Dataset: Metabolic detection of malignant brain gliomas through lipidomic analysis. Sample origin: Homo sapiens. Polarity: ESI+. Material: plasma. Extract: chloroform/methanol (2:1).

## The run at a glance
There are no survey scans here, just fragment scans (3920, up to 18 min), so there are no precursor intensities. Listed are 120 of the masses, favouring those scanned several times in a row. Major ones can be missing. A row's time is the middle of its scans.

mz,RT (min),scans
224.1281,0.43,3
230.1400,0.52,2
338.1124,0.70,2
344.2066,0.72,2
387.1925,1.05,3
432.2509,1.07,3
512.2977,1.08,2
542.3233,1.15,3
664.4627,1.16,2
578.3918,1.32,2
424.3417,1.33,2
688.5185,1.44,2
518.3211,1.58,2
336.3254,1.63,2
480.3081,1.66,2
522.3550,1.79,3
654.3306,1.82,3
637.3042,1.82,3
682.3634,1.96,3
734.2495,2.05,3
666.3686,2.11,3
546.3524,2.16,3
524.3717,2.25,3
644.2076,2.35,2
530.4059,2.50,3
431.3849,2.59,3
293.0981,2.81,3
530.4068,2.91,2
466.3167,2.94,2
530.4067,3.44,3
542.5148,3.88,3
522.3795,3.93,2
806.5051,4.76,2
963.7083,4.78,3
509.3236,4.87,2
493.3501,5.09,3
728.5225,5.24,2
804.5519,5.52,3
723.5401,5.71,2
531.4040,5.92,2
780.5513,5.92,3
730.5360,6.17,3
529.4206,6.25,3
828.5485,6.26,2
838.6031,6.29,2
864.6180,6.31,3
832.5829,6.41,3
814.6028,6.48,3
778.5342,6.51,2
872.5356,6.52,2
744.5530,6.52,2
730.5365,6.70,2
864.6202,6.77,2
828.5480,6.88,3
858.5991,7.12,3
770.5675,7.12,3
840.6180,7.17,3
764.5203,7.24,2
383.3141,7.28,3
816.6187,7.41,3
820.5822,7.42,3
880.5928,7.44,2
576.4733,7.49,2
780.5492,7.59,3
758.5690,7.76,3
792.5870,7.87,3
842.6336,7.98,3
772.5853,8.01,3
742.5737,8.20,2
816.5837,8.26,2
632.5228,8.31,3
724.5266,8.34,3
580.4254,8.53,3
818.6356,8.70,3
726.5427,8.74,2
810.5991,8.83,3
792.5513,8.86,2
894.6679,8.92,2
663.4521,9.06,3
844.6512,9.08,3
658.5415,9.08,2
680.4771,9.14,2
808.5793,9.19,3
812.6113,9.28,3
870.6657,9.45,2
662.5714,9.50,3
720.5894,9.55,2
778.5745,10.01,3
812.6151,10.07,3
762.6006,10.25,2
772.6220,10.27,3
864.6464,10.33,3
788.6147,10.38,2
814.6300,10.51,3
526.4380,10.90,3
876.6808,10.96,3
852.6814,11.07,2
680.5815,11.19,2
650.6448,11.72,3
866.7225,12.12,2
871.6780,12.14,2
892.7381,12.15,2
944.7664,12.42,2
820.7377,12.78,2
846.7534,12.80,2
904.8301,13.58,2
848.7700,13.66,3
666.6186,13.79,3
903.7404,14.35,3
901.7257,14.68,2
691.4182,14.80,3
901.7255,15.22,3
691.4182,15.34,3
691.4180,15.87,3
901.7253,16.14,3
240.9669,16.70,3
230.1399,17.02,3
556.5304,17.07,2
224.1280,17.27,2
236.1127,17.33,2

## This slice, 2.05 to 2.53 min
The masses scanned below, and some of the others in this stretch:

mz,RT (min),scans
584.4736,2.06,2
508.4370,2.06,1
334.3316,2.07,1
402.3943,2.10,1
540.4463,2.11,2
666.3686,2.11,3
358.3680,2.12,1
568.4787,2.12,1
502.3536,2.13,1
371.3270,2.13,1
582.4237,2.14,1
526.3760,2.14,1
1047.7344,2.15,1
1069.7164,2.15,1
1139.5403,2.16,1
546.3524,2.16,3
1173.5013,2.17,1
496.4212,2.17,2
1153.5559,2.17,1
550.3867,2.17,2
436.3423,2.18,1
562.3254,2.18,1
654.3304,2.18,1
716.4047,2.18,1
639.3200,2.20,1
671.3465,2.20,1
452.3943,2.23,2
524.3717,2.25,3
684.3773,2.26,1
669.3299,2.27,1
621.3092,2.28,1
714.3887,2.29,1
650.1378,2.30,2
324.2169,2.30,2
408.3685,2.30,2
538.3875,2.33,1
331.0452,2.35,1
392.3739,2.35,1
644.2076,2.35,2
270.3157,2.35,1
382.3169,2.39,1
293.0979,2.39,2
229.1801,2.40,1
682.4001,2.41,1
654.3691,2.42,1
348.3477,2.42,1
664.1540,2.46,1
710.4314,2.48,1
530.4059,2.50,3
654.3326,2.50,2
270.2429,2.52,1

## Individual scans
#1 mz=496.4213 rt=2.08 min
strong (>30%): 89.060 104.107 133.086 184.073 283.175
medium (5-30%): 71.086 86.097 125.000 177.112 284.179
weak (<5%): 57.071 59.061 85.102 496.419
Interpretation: Small ions: 104.107 C5H14NO+, 89.060 C4H9O2+, 86.097 C5H12N+, 71.086 C5H11+. Possible markers: 104.107 (choline), 89.060 (polyethylene glycol unit).

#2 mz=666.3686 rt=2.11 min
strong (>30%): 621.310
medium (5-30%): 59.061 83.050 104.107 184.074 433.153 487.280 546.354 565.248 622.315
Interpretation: Small ions: 104.107 C5H14NO+, 83.050 C5H7O+, 59.061 C2H7N2+.

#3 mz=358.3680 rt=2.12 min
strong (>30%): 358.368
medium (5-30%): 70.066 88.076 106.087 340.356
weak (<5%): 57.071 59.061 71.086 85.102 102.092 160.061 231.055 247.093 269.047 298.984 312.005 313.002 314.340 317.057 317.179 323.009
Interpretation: The ion is C22H48NO2+. This scan alone may not settle the call. Estimated probability 0.96.
Candidates for C22H47NO2 [M+H]+, with the chance of each: Stearyldiethanolamine, CCCCCCCCCCCCCCCCCCN(CCO)CCO, p=0.13; other, p=0.87
Assigned peaks: 358.368 C22H48NO2+ (precursor); 106.087 C4H12NO2+; 102.092 C5H12NO+; 88.076 C4H10NO+; 85.102 C6H13+; 71.086 C5H11+; 70.066 C4H8N+; 57.071 C4H9+

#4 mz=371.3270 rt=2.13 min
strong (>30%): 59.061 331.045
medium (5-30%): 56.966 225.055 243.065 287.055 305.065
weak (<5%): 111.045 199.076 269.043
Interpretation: Best ion formula, uncertain: C21H43N2O3+. Estimated probability 0.55.
Assigned peaks: 59.061 C2H7N2+

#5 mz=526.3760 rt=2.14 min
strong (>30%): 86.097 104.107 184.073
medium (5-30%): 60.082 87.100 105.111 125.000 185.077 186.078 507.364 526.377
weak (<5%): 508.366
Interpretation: Best ion formula, uncertain: C26H55NO7P+. Estimated probability 0.88. Class: Glycerophospholipids. The selected precursor is its M+2 isotope peak.

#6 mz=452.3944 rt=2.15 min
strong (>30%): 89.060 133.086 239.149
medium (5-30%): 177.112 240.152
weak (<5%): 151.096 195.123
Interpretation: Likely CCCCCCCCCCCCCCOCCOCCOCCOCCOCCO or a close isomer (C24H50O6, [M+NH4]+). Estimated probability 0.75. Class: Organooxygen compounds.
Assigned peaks: 239.149 C10H23O6+; 151.096 C6H15O4+

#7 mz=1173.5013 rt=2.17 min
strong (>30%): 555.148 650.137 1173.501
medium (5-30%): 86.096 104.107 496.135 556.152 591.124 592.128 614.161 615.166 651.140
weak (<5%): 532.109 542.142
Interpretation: Small ions: 104.107 C5H14NO+, 86.096 C5H12N+. Possible markers: 104.107 (choline).

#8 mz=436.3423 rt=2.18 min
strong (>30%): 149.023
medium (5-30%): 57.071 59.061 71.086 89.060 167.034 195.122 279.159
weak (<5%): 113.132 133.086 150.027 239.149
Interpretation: Ion C26H46NO4+, likely [M+NH4]+ of C26H42O4; structure open. Estimated probability 0.79. Class: Benzene and substituted derivatives.
Candidates for C26H42O4 [M+NH4]+, with the chance of each: Dinonyl phthalate, CCCCCCCCCOC(=O)c1ccccc1C(=O)OCCCCCCCCC, p=0.10; dinonan-2-yl benzene-1,3-dicarboxylate, CCCCCCCC(C)OC(=O)c1cccc(C(=O)OC(C)CCCCCCC)c1, p=0.03; Di(2,6-dimethyl-4-heptyl) phthalate, CC(C)CC(CC(C)C)OC(=O)c1ccccc1C(=O)OC(CC(C)C)CC(C)C, p=0.03; other, p=0.84
Assigned peaks: 279.159 C16H23O4+; 167.034 C8H7O4+; 149.023 C8H5O3+; 71.086 C5H11+; 57.071 C4H9+

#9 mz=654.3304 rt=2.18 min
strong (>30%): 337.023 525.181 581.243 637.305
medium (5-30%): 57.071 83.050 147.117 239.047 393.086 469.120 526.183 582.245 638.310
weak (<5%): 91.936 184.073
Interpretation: [M+NH4]+ of C33H50O8P2; best candidate, uncertain: CC(C)(C)c1ccc(OP2(=O)OCC3(CO2)COP(=O)(Oc2ccc(C(C)(C)C)cc2C(C)(C)C)OC3)c(C(C)(C)C)c1. Estimated probability 0.64.
Candidates for C33H50O8P2 [M+NH4]+, with the chance of each: CC(C)(C)c1ccc(OP2(=O)OCC3(CO2)COP(=O)(Oc2ccc(C(C)(C)C)cc2C(C)(C)C)OC3)c(C(C)(C)C)c1, p=0.64; other, p=0.36
Assigned peaks: 637.305 C33H51O8P2+ loss of NH3; 581.243 C29H43O8P2+ loss of C4H11N; 525.181 C25H35O8P2+; 469.120 C21H27O8P2+; 393.086 C15H23O8P2+; 147.117 C11H15+; 83.050 C5H7O+; 57.071 C4H9+

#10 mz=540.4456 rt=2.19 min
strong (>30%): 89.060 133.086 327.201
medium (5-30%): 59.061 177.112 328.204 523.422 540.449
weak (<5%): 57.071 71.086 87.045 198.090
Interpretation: Tentatively CCCCCCCCCCCCCCOCCOCCOCCOCCOCCOCCOCCO or a related isomer (C28H58O8, [M+NH4]+). Estimated probability 0.60. Class: Organooxygen compounds.
Assigned peaks: 540.449 C28H62NO8+ (precursor); 523.422 C28H59O8+ loss of NH3; 327.201 C14H31O8+; 71.086 C5H11+

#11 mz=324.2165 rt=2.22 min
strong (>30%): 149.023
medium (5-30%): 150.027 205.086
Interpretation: Tentatively 2-O-(3-methylbutyl) 1-O-pentyl benzene-1,2-dicarboxylate, CCCCCOC(=O)c1ccccc1C(=O)OCCC(C)C or a related isomer (C18H26O4, [M+NH4]+). Estimated probability 0.51. Class: Benzene and substituted derivatives.
Assigned peaks: 149.023 C8H5O3+

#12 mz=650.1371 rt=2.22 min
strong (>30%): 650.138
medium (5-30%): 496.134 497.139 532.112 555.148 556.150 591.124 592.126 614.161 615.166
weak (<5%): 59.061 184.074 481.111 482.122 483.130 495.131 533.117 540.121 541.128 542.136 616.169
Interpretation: Mass differences fit HCl to 614.161. Small ions: 59.061 C2H7N2+.

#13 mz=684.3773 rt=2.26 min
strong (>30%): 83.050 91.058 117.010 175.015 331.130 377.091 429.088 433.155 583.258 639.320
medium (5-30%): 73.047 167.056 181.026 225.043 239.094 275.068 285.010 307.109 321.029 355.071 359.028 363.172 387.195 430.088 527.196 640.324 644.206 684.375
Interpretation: Mass differences fit C2H7N to 639.320.

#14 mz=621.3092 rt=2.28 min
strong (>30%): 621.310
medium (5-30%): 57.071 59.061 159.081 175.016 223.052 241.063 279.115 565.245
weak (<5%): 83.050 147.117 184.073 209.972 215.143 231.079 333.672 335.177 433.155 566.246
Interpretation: Best ion formula, uncertain: C33H51O7P2+. Estimated probability 0.72.
Candidates for C33H50O7P2 [M+H]+, with the chance of each: CC(C)(C)c1ccc(OP2OCC3(CO2)COP(=O)(Oc2ccc(C(C)(C)C)cc2C(C)(C)C)OC3)c(C(C)(C)C)c1, p=0.11; CC(C)(C)c1ccc(OP2(=O)OCC3(CO2)COP(=O)(c2ccc(C(C)(C)C)cc2C(C)(C)C)OC3)c(C(C)(C)C)c1 (in silico), p=0.03; other, p=0.86
Assigned peaks: 621.310 C33H51O7P2+ (precursor); 433.155 C19H31O7P2+; 241.063 C11H14O4P+; 231.079 C10H16O4P+; 215.143 C15H19O+; 175.016 C6H8O4P+; 159.081 C11H11O+; 147.117 C11H15+; 83.050 C5H7O+; 57.071 C4H9+

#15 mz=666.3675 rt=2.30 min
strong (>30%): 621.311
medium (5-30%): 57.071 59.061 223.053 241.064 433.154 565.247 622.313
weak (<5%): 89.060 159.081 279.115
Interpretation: Mass differences fit C2H7N to 621.311. Small ions: 59.061 C2H7N2+, 57.071 C4H9+.

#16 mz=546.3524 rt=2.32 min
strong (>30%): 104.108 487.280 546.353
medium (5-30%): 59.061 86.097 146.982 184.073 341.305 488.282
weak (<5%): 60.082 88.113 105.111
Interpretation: Ion C26H54NNaO7P+, likely [M+Na]+ of C26H54NO7P; structure open. Estimated probability 0.98. Class: Glycerophospholipids.
Assigned peaks: 546.353 C26H54NNaO7P+ (precursor); 487.280 C23H45NaO7P+ loss of C3H9N; 341.305 C21H41O3+; 146.982 C2H5NaO4P+; 104.108 C5H14NO+; 86.097 C5H12N+

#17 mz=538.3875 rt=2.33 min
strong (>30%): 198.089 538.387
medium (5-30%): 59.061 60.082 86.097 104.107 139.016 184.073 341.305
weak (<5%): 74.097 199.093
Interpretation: Ion C27H57NO7P+, likely [M+H]+ of C27H56NO7P; structure open. Estimated probability 0.86. Class: Glycerophospholipids.
Candidates, with the chance of each: CCCCCCCCCCCCCCCCOCC(COP(=O)(OC)OCC[N+](C)(C)C)OC(C)=O as [M]+, p=0.12; CCCCCCCCCCCCCCCCCC(=O)OCC(O)COP(=O)([O-])OCCC[N+](C)(C)C as [M+H]+, p=0.05; CCCCCCCCCCCCCCCCCC(=O)OCC(COP(=O)(O)OCC[N+](C)(C)C)OC as [M+H]+, p=0.03; other, p=0.80
Assigned peaks: 538.387 C27H57NO7P+ (precursor); 341.305 C21H41O3+; 198.089 C6H17NO4P+; 184.073 C5H15NO4P+; 139.016 C3H8O4P+; 104.107 C5H14NO+; 86.097 C5H12N+; 60.082 C3H10N+

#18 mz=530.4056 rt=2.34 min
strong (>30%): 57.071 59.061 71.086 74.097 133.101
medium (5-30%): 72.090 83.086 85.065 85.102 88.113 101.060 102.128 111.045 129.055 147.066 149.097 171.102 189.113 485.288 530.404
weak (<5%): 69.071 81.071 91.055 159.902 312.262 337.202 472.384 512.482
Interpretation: Small ions: 133.101 C10H13+, 111.045 C6H7O2+, 102.128 C6H16N+, 101.060 C5H9O2+, 88.113 C5H14N+, 85.102 C6H13+, 83.086 C6H11+, 74.097 C4H12N+, 71.086 C5H11+, 59.061 C2H7N2+, 57.071 C4H9+.

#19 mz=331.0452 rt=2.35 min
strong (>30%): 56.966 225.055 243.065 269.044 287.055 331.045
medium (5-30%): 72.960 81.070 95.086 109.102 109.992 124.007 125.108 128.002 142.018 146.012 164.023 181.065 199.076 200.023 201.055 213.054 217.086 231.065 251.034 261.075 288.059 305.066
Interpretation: Small ions: 125.108 C7H13N2+, 109.102 C8H13+, 95.086 C7H11+, 81.070 C6H9+.

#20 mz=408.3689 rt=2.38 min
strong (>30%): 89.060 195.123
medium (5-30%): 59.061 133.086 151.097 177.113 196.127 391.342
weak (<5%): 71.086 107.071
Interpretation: Tentatively 2-[2-[2-(2-tetradecoxyethoxy)ethoxy]ethoxy]ethanol, CCCCCCCCCCCCCCOCCOCCOCCOCCO or a related isomer (C22H46O5, [M+NH4]+). Estimated probability 0.63. Class: Organooxygen compounds.
Assigned peaks: 391.342 C22H47O5+ loss of NH3; 195.123 C8H19O5+; 151.097 C6H15O4+; 107.071 C4H11O3+

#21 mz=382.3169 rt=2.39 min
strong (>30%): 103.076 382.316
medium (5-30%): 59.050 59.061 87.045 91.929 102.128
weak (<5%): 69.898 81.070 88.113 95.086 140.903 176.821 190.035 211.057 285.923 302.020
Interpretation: Small ions: 102.128 C6H16N+, 95.086 C7H11+, 88.113 C5H14N+, 87.045 C4H7O2+, 81.070 C6H9+, 59.061 C2H7N2+, 59.050 C3H7O+. Ranked ion formulas (unconfirmed): C20H40N5O2+, score 0.25.

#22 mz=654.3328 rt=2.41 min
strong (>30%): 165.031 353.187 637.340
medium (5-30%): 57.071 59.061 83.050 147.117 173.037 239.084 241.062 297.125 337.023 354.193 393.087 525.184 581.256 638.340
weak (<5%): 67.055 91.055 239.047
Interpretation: Best ion formula, uncertain: C33H54NO8P2+. This scan alone may not settle the call. Estimated probability 0.72.
Candidates for C33H50O8P2 [M+NH4]+, with the chance of each: CC(C)(C)c1ccc(OP2(=O)OCC3(CO2)COP(=O)(Oc2ccc(C(C)(C)C)cc2C(C)(C)C)OC3)c(C(C)(C)C)c1, p=0.34; other, p=0.66
Assigned peaks: 525.184 C25H35O8P2+; 393.087 C15H23O8P2+; 353.187 C19H30O4P+; 297.125 C15H22O4P+; 241.062 C11H14O4P+; 239.084 C12H16O3P+; 173.037 C7H10O3P+; 165.031 C5H10O4P+; 147.117 C11H15+; 83.050 C5H7O+; 57.071 C4H9+

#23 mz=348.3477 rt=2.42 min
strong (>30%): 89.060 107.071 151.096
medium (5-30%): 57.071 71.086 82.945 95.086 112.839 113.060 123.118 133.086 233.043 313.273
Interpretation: Tentatively 2-(2-hexadecoxyethoxy)ethanol, CCCCCCCCCCCCCCCCOCCOCCO or a related isomer (C20H42O3, [M+NH4]+). Estimated probability 0.59.
Assigned peaks: 123.118 C9H15+; 107.071 C4H11O3+; 95.086 C7H11+; 71.086 C5H11+; 57.071 C4H9+

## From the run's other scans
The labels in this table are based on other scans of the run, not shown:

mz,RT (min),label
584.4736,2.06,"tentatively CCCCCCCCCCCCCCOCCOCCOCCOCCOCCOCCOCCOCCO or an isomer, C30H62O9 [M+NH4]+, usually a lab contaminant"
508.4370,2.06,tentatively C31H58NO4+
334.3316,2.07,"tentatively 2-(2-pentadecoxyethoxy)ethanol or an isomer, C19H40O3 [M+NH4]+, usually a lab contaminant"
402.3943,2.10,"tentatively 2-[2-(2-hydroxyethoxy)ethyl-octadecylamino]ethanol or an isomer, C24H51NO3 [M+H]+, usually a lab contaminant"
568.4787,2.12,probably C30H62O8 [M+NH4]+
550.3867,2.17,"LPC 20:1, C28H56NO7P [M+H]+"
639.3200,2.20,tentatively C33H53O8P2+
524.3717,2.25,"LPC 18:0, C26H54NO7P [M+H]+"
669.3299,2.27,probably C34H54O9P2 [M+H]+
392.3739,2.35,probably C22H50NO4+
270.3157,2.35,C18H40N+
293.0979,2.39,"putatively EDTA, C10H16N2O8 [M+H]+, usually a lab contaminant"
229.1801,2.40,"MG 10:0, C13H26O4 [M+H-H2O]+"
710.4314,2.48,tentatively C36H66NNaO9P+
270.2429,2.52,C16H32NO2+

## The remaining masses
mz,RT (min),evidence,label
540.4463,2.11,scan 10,"tentatively CCCCCCCCCCCCCCOCCOCCOCCOCCOCCOCCOCCO or an isomer, C28H58O8 [M+NH4]+, usually a lab contaminant"
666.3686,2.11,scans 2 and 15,no label
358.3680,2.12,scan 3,probably C22H48NO2+
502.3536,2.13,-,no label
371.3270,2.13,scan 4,tentatively C21H43N2O3+
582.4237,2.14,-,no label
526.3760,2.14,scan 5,perhaps an isotope peak of C26H55NO7P+
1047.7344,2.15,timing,probably [2M+H]+ of the molecule that gives 546.3524 (C26H54NO7P)
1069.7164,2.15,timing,probably [2M+Na]+ of the molecule that gives 546.3524 (C26H54NO7P)
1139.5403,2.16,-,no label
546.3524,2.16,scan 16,probably C26H54NO7P [M+Na]+
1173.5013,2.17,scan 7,no label
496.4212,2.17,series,"probably an ethoxylated polymer, in a series 44.026 Da apart in neutral mass"
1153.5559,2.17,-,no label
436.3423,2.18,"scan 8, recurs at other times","probably C26H42O4 [M+NH4]+ (perhaps background, or a peak's tail)"
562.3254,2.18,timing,probably [M+K]+ of the molecule that gives 524.3717 (LPC 18:0)
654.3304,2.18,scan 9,"tentatively CC(C)(C)c1ccc(OP2(=O)OCC3(CO2)COP(=O)(Oc2ccc(C(C)(C)C)cc2C(C)(C)C)OC3)c(C(C)(C)C)c1, C33H50O8P2 [M+NH4]+, usually a lab contaminant"
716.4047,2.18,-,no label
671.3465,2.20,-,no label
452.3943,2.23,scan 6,"likely CCCCCCCCCCCCCCOCCOCCOCCOCCOCCO or an isomer, C24H50O6 [M+NH4]+, usually a lab contaminant"
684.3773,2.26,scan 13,no label
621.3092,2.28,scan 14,tentatively C33H51O7P2+
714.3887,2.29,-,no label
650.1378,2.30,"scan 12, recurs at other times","no label (perhaps background, or a peak's tail)"
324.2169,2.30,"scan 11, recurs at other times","tentatively 2-O-(3-methylbutyl) 1-O-pentyl benzene-1,2-dicarboxylate or an isomer, C18H26O4 [M+NH4]+, usually a lab contaminant (perhaps background, or a peak's tail)"
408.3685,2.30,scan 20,"tentatively 2-[2-[2-(2-tetradecoxyethoxy)ethoxy]ethoxy]ethanol or an isomer, C22H46O5 [M+NH4]+, usually a lab contaminant"
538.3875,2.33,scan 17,probably C27H56NO7P [M+H]+
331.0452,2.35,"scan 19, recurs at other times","no label (perhaps background, or a peak's tail)"
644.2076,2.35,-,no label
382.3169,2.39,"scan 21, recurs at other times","no label (perhaps background, or a peak's tail)"
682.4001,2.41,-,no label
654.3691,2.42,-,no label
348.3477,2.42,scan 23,"tentatively 2-(2-hexadecoxyethoxy)ethanol or an isomer, C20H42O3 [M+NH4]+, usually a lab contaminant"
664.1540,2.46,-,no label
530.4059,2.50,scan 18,no label
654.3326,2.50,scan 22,tentatively C33H54NO8P2+

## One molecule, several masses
- At 2.16 min, 3 masses probably come from one molecule, C26H54NO7P: 546.3524 [M+Na]+, 1047.7344 [2M+H]+ and 1069.7164 [2M+Na]+.
- At 2.25 min, 2 masses probably come from one molecule, LPC 18:0 (C26H54NO7P): 524.3717 [M+H]+ and 562.3254 [M+K]+.